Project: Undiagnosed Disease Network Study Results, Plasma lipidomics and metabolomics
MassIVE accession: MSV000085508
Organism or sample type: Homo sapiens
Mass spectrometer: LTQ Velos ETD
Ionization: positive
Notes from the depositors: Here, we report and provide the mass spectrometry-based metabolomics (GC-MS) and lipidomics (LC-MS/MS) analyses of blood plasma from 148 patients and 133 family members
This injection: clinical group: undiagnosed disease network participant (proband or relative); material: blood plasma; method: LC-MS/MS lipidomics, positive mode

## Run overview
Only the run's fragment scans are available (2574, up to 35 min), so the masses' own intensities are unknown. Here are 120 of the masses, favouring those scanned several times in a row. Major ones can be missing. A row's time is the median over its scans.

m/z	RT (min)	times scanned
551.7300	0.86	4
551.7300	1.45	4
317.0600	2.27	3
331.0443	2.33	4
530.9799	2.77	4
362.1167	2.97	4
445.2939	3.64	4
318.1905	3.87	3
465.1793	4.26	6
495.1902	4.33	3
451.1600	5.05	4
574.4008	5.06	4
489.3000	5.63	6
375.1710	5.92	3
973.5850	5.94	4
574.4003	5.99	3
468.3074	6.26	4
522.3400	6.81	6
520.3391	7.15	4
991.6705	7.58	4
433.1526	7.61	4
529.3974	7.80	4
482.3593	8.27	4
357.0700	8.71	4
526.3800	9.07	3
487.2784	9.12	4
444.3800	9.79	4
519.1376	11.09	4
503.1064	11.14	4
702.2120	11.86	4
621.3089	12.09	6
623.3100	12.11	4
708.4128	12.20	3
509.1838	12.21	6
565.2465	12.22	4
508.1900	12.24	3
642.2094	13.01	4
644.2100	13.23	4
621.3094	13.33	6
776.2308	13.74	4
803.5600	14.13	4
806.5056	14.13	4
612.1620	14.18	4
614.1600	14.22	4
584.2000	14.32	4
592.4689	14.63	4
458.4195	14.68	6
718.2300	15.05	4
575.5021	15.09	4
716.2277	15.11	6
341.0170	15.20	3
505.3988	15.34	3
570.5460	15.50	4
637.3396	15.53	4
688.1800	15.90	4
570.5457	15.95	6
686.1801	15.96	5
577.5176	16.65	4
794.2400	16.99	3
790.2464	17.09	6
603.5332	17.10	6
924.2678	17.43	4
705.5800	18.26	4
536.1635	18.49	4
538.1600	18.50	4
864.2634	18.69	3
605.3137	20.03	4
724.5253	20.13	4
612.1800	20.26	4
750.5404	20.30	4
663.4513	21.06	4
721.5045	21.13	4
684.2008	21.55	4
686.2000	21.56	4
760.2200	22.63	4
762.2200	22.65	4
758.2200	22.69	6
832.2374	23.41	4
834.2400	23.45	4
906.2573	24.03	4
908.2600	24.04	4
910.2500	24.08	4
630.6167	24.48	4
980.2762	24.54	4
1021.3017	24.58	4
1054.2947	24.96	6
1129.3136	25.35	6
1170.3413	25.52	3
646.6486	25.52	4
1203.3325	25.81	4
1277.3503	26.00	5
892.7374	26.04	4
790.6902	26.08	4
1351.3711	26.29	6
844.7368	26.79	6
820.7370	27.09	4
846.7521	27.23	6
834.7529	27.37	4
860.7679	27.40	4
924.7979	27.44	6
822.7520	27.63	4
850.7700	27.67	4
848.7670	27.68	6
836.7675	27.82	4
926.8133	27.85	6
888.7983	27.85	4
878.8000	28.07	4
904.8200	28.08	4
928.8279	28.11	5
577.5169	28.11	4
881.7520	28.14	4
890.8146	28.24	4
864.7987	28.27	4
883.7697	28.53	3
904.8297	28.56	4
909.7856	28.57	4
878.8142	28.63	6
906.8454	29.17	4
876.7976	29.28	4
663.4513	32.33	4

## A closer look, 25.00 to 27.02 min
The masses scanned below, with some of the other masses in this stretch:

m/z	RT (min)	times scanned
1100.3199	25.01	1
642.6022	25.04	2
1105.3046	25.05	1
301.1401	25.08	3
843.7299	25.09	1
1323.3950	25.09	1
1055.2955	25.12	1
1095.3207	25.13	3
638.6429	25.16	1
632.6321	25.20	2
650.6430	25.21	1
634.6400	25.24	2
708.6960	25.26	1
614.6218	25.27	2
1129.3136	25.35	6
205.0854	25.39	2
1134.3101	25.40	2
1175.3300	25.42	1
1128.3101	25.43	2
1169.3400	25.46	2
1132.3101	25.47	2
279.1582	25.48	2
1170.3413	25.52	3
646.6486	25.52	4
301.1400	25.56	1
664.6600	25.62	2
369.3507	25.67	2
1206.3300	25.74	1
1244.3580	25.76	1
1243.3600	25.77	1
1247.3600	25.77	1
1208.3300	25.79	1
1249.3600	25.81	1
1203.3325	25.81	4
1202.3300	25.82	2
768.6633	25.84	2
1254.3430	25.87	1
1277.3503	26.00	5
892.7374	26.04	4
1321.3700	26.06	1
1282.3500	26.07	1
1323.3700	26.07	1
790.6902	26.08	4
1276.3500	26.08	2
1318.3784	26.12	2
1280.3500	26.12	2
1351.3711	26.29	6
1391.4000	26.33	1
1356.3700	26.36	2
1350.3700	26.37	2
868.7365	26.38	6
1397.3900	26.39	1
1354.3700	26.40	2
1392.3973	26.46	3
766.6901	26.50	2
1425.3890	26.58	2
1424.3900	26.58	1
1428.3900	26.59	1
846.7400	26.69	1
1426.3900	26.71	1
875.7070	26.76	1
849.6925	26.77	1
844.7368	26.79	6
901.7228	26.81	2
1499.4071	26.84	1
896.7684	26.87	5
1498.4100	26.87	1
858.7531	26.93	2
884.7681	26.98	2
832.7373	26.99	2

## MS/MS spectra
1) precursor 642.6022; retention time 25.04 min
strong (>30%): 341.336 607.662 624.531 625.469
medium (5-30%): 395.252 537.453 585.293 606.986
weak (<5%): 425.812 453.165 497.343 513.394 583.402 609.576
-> Tentative composition C39H80NO5+. Much of the strong signal is not assigned to this ion.

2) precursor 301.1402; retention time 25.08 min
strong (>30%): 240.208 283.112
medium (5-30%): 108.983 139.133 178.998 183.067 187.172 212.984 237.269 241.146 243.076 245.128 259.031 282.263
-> Composition C16H22NaO4+; not identified further. Another ion of the same compound would help confirm this.

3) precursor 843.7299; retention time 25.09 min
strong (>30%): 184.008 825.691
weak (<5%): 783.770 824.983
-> Tentative composition C49H100N2O6P+. This scan alone may not settle the call.

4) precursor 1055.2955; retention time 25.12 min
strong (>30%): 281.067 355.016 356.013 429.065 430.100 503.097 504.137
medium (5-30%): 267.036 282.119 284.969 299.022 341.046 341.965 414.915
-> Reads as siloxane background ion. This scan alone may not settle the call.

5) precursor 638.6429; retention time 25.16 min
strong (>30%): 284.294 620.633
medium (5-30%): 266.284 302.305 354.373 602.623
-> Likely the lipid Cer 41:0;O2 (C41H83NO3, [M+H]+).
Fragment ions:
- 266.284: C18H36N+
- 284.294: C18H38NO+
- 302.305: C18H40NO2+
- 354.373: C23H48NO+
- 602.623: C41H80NO+
- 620.633: C41H82NO2+

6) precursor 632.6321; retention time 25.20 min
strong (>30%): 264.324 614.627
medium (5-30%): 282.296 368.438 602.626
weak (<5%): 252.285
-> Composition C42H82NO2+; not identified further. This scan alone may not settle the call.

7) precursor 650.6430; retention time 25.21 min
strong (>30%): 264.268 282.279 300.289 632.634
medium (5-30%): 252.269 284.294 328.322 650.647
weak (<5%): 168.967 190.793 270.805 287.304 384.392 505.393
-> The fragments point to ceramide: Cer 18:1;O2/24:0, C42H83NO3, [M+H]+.
Fragment ions:
- 264.268: C18H34N+
- 282.279: C18H36NO+
- 284.294: C18H38NO+
- 300.289: C18H38NO2+
- 328.322: C20H42NO2+
- 632.634: C42H82NO2+
- 650.647: C42H84NO3+ precursor

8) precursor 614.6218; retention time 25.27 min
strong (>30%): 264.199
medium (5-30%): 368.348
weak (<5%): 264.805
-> Composition C42H80NO+; not identified further. This scan alone may not settle the call. Much of the strong signal is not assigned to this ion.

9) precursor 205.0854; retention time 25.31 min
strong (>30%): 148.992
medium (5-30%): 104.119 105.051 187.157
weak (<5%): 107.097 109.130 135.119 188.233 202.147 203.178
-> Tentative composition C12H13O3+. This scan alone may not settle the call. Much of the strong signal is not assigned to this ion.

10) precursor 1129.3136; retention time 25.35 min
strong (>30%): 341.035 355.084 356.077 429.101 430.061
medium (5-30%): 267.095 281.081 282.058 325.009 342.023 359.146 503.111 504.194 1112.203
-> Reads as siloxane background ion. This scan alone may not settle the call.

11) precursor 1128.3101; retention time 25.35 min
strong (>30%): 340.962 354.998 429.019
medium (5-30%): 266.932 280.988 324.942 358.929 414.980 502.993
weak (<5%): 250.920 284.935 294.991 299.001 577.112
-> Reads as siloxane background ion. This scan alone may not settle the call.

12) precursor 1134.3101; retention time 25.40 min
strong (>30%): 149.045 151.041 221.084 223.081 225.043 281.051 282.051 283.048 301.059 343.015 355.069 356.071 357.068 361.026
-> Fragments with one fitting formula: 149.045 C5H9O5+. No formula scored well. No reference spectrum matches.

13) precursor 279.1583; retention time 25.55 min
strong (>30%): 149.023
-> Likely formula C16H22O4 ([M+H]+, ion C16H23O4+). Class: Benzene and substituted derivatives.
Structure candidates for C16H22O4 [M+H]+, most likely first:
- Dibutyl phthalate, CCCCOC(=O)c1ccccc1C(=O)OCCCC (0.29)
- Diisobutyl phthalate, CC(C)COC(=O)c1ccccc1C(=O)OCC(C)C (0.06)
- Octyl hydrogen phthalate, CCCCCCCCOC(=O)c1ccccc1C(=O)O (0.06)
- not listed (0.59)
Fragment ions:
- 149.023: C8H5O3+

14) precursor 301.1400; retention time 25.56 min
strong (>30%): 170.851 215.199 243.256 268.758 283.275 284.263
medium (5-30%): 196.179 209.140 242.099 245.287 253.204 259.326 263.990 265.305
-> Tentative composition C16H22NaO4+. This scan alone may not settle the call.

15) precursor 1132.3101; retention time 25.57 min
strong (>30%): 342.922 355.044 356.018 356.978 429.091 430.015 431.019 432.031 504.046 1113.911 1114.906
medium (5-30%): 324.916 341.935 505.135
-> Reads as siloxane background ion. This scan alone may not settle the call.

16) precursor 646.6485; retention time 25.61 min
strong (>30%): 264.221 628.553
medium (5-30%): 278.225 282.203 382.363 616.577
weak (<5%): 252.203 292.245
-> Tentative composition C43H84NO2+. This scan alone may not settle the call. Much of the strong signal is not assigned to this ion.

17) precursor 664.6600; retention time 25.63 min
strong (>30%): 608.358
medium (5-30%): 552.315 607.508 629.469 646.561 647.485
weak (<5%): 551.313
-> Tentative composition C43H86NO3+. This scan alone may not settle the call. Much of the strong signal is not assigned to this ion.

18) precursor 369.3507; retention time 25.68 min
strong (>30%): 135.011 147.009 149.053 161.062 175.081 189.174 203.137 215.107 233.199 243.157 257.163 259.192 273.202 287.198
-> Composition C27H45+; not identified further. This scan alone may not settle the call. Much of the strong signal is not assigned to this ion.

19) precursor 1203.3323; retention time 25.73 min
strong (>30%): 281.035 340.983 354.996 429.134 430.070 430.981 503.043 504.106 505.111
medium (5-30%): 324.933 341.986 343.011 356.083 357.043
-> Reads as siloxane background ion. This scan alone may not settle the call.

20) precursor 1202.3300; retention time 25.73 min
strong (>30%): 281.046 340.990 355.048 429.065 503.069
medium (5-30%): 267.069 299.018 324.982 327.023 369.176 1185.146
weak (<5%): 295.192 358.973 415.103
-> Reads as siloxane background ion. This scan alone may not settle the call.

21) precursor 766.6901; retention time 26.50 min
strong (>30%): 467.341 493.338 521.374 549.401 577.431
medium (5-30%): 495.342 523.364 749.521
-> Composition C47H92NO6+; not identified further. This scan alone may not settle the call. Much of the strong signal is not assigned to this ion.

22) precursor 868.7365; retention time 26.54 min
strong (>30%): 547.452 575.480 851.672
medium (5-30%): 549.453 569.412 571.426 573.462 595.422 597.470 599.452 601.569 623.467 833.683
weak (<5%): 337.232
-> Tentative composition C55H98NO6+. Much of the strong signal is not assigned to this ion.

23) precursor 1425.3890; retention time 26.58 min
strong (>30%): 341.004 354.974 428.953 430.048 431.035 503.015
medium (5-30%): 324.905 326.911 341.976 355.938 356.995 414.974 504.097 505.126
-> Reads as siloxane background ion. This scan alone may not settle the call.

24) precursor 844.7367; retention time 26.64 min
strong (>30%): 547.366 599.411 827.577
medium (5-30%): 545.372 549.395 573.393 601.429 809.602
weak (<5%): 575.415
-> Tentative composition C53H98NO6+. Much of the strong signal is not assigned to this ion.

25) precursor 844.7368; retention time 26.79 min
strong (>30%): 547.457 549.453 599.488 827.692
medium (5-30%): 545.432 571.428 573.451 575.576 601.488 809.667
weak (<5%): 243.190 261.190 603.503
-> Composition C53H98NO6+; not identified further. This scan alone may not settle the call.

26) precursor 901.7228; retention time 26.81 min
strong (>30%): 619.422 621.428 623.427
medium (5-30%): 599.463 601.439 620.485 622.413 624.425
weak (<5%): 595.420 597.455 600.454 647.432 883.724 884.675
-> Composition C57H98NaO6+; not identified further. This scan alone may not settle the call.

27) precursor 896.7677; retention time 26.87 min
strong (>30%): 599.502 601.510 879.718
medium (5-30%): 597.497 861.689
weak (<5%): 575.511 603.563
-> Composition C57H102NO6+; not identified further.

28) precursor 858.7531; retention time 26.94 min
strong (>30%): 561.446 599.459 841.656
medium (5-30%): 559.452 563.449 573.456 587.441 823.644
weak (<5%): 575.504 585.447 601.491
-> Composition C54H100NO6+; not identified further. This scan alone may not settle the call. Much of the strong signal is not assigned to this ion.

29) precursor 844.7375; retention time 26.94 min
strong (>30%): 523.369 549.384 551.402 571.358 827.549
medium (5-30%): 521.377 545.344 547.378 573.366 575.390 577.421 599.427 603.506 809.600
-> Tentative composition C53H98NO6+. Much of the strong signal is not assigned to this ion.

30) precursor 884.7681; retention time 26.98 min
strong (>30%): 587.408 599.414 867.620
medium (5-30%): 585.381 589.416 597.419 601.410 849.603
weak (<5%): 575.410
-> Tentative composition C56H102NO6+. This scan alone may not settle the call. Much of the strong signal is not assigned to this ion.

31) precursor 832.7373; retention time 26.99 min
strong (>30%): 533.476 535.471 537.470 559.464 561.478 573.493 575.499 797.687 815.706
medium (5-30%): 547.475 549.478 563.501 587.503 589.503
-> Composition C52H98NO6+; not identified further. This scan alone may not settle the call.

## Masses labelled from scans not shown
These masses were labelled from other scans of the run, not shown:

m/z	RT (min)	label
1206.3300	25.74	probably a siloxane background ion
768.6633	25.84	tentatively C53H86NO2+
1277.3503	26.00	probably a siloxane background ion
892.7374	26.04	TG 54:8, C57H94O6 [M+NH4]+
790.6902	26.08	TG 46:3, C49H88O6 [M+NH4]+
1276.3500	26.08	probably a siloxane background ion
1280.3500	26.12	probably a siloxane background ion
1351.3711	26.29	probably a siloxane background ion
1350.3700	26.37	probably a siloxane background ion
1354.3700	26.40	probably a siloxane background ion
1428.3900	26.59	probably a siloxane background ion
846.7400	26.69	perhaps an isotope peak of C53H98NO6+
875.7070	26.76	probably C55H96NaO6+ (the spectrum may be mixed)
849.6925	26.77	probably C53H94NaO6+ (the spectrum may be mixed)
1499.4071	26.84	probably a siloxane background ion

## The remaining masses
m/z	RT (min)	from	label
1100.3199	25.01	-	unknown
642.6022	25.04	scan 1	tentatively C39H80NO5+ (the spectrum may be mixed)
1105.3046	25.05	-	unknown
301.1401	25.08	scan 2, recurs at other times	probably C16H22NaO4+ (perhaps background, or a peak's tail)
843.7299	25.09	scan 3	tentatively C49H100N2O6P+
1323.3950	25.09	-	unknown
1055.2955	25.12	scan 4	probably a siloxane background ion
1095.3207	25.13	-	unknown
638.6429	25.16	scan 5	likely Cer 41:0;O2, C41H83NO3 [M+H]+
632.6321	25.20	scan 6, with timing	probably [M+H-H2O]+ of the molecule that gives 650.6430 (Cer 18:1;O2/24:0)
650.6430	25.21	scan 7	Cer 18:1;O2/24:0, C42H83NO3 [M+H]+
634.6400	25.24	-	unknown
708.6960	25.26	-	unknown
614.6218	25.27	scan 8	probably C42H80NO+ (the spectrum may be mixed)
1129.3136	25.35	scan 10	probably a siloxane background ion
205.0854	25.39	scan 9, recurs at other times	tentatively C12H13O3+ (the spectrum may be mixed) (perhaps background, or a peak's tail)
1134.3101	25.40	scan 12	unknown
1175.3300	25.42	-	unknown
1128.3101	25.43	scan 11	probably a siloxane background ion
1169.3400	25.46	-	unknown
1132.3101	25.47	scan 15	probably a siloxane background ion
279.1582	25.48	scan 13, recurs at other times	probably C16H22O4 [M+H]+ (perhaps background, or a peak's tail)
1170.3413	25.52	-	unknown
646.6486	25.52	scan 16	tentatively C43H84NO2+ (the spectrum may be mixed)
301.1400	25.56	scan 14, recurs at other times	tentatively C16H22NaO4+ (perhaps background, or a peak's tail)
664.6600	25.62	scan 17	tentatively C43H86NO3+ (the spectrum may be mixed)
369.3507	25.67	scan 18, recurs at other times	probably C27H45+ (the spectrum may be mixed) (perhaps background, or a peak's tail)
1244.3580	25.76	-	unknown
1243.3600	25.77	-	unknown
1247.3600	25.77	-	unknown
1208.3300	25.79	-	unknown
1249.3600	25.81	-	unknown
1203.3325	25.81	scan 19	probably a siloxane background ion
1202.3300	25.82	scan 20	probably a siloxane background ion
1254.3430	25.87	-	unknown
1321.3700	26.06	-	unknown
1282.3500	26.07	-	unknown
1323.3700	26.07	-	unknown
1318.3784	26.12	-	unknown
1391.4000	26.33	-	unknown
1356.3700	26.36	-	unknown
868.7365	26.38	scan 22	tentatively C55H98NO6+ (the spectrum may be mixed)
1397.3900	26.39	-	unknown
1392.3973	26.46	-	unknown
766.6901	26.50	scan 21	probably C47H92NO6+ (the spectrum may be mixed)
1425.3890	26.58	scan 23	probably a siloxane background ion
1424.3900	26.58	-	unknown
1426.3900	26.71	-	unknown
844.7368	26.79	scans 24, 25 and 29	tentatively C53H98NO6+ (the spectrum may be mixed)
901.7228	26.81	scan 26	probably C57H98NaO6+
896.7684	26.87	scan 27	probably C57H102NO6+
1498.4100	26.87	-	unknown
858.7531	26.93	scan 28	probably C54H100NO6+ (the spectrum may be mixed)
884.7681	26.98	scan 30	tentatively C56H102NO6+ (the spectrum may be mixed)
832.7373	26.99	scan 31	probably C52H98NO6+

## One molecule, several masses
- At 25.21 min, 2 masses probably come from one molecule, Cer 18:1;O2/24:0 (C42H83NO3): 650.6430 [M+H]+ and 632.6321 [M+H-H2O]+.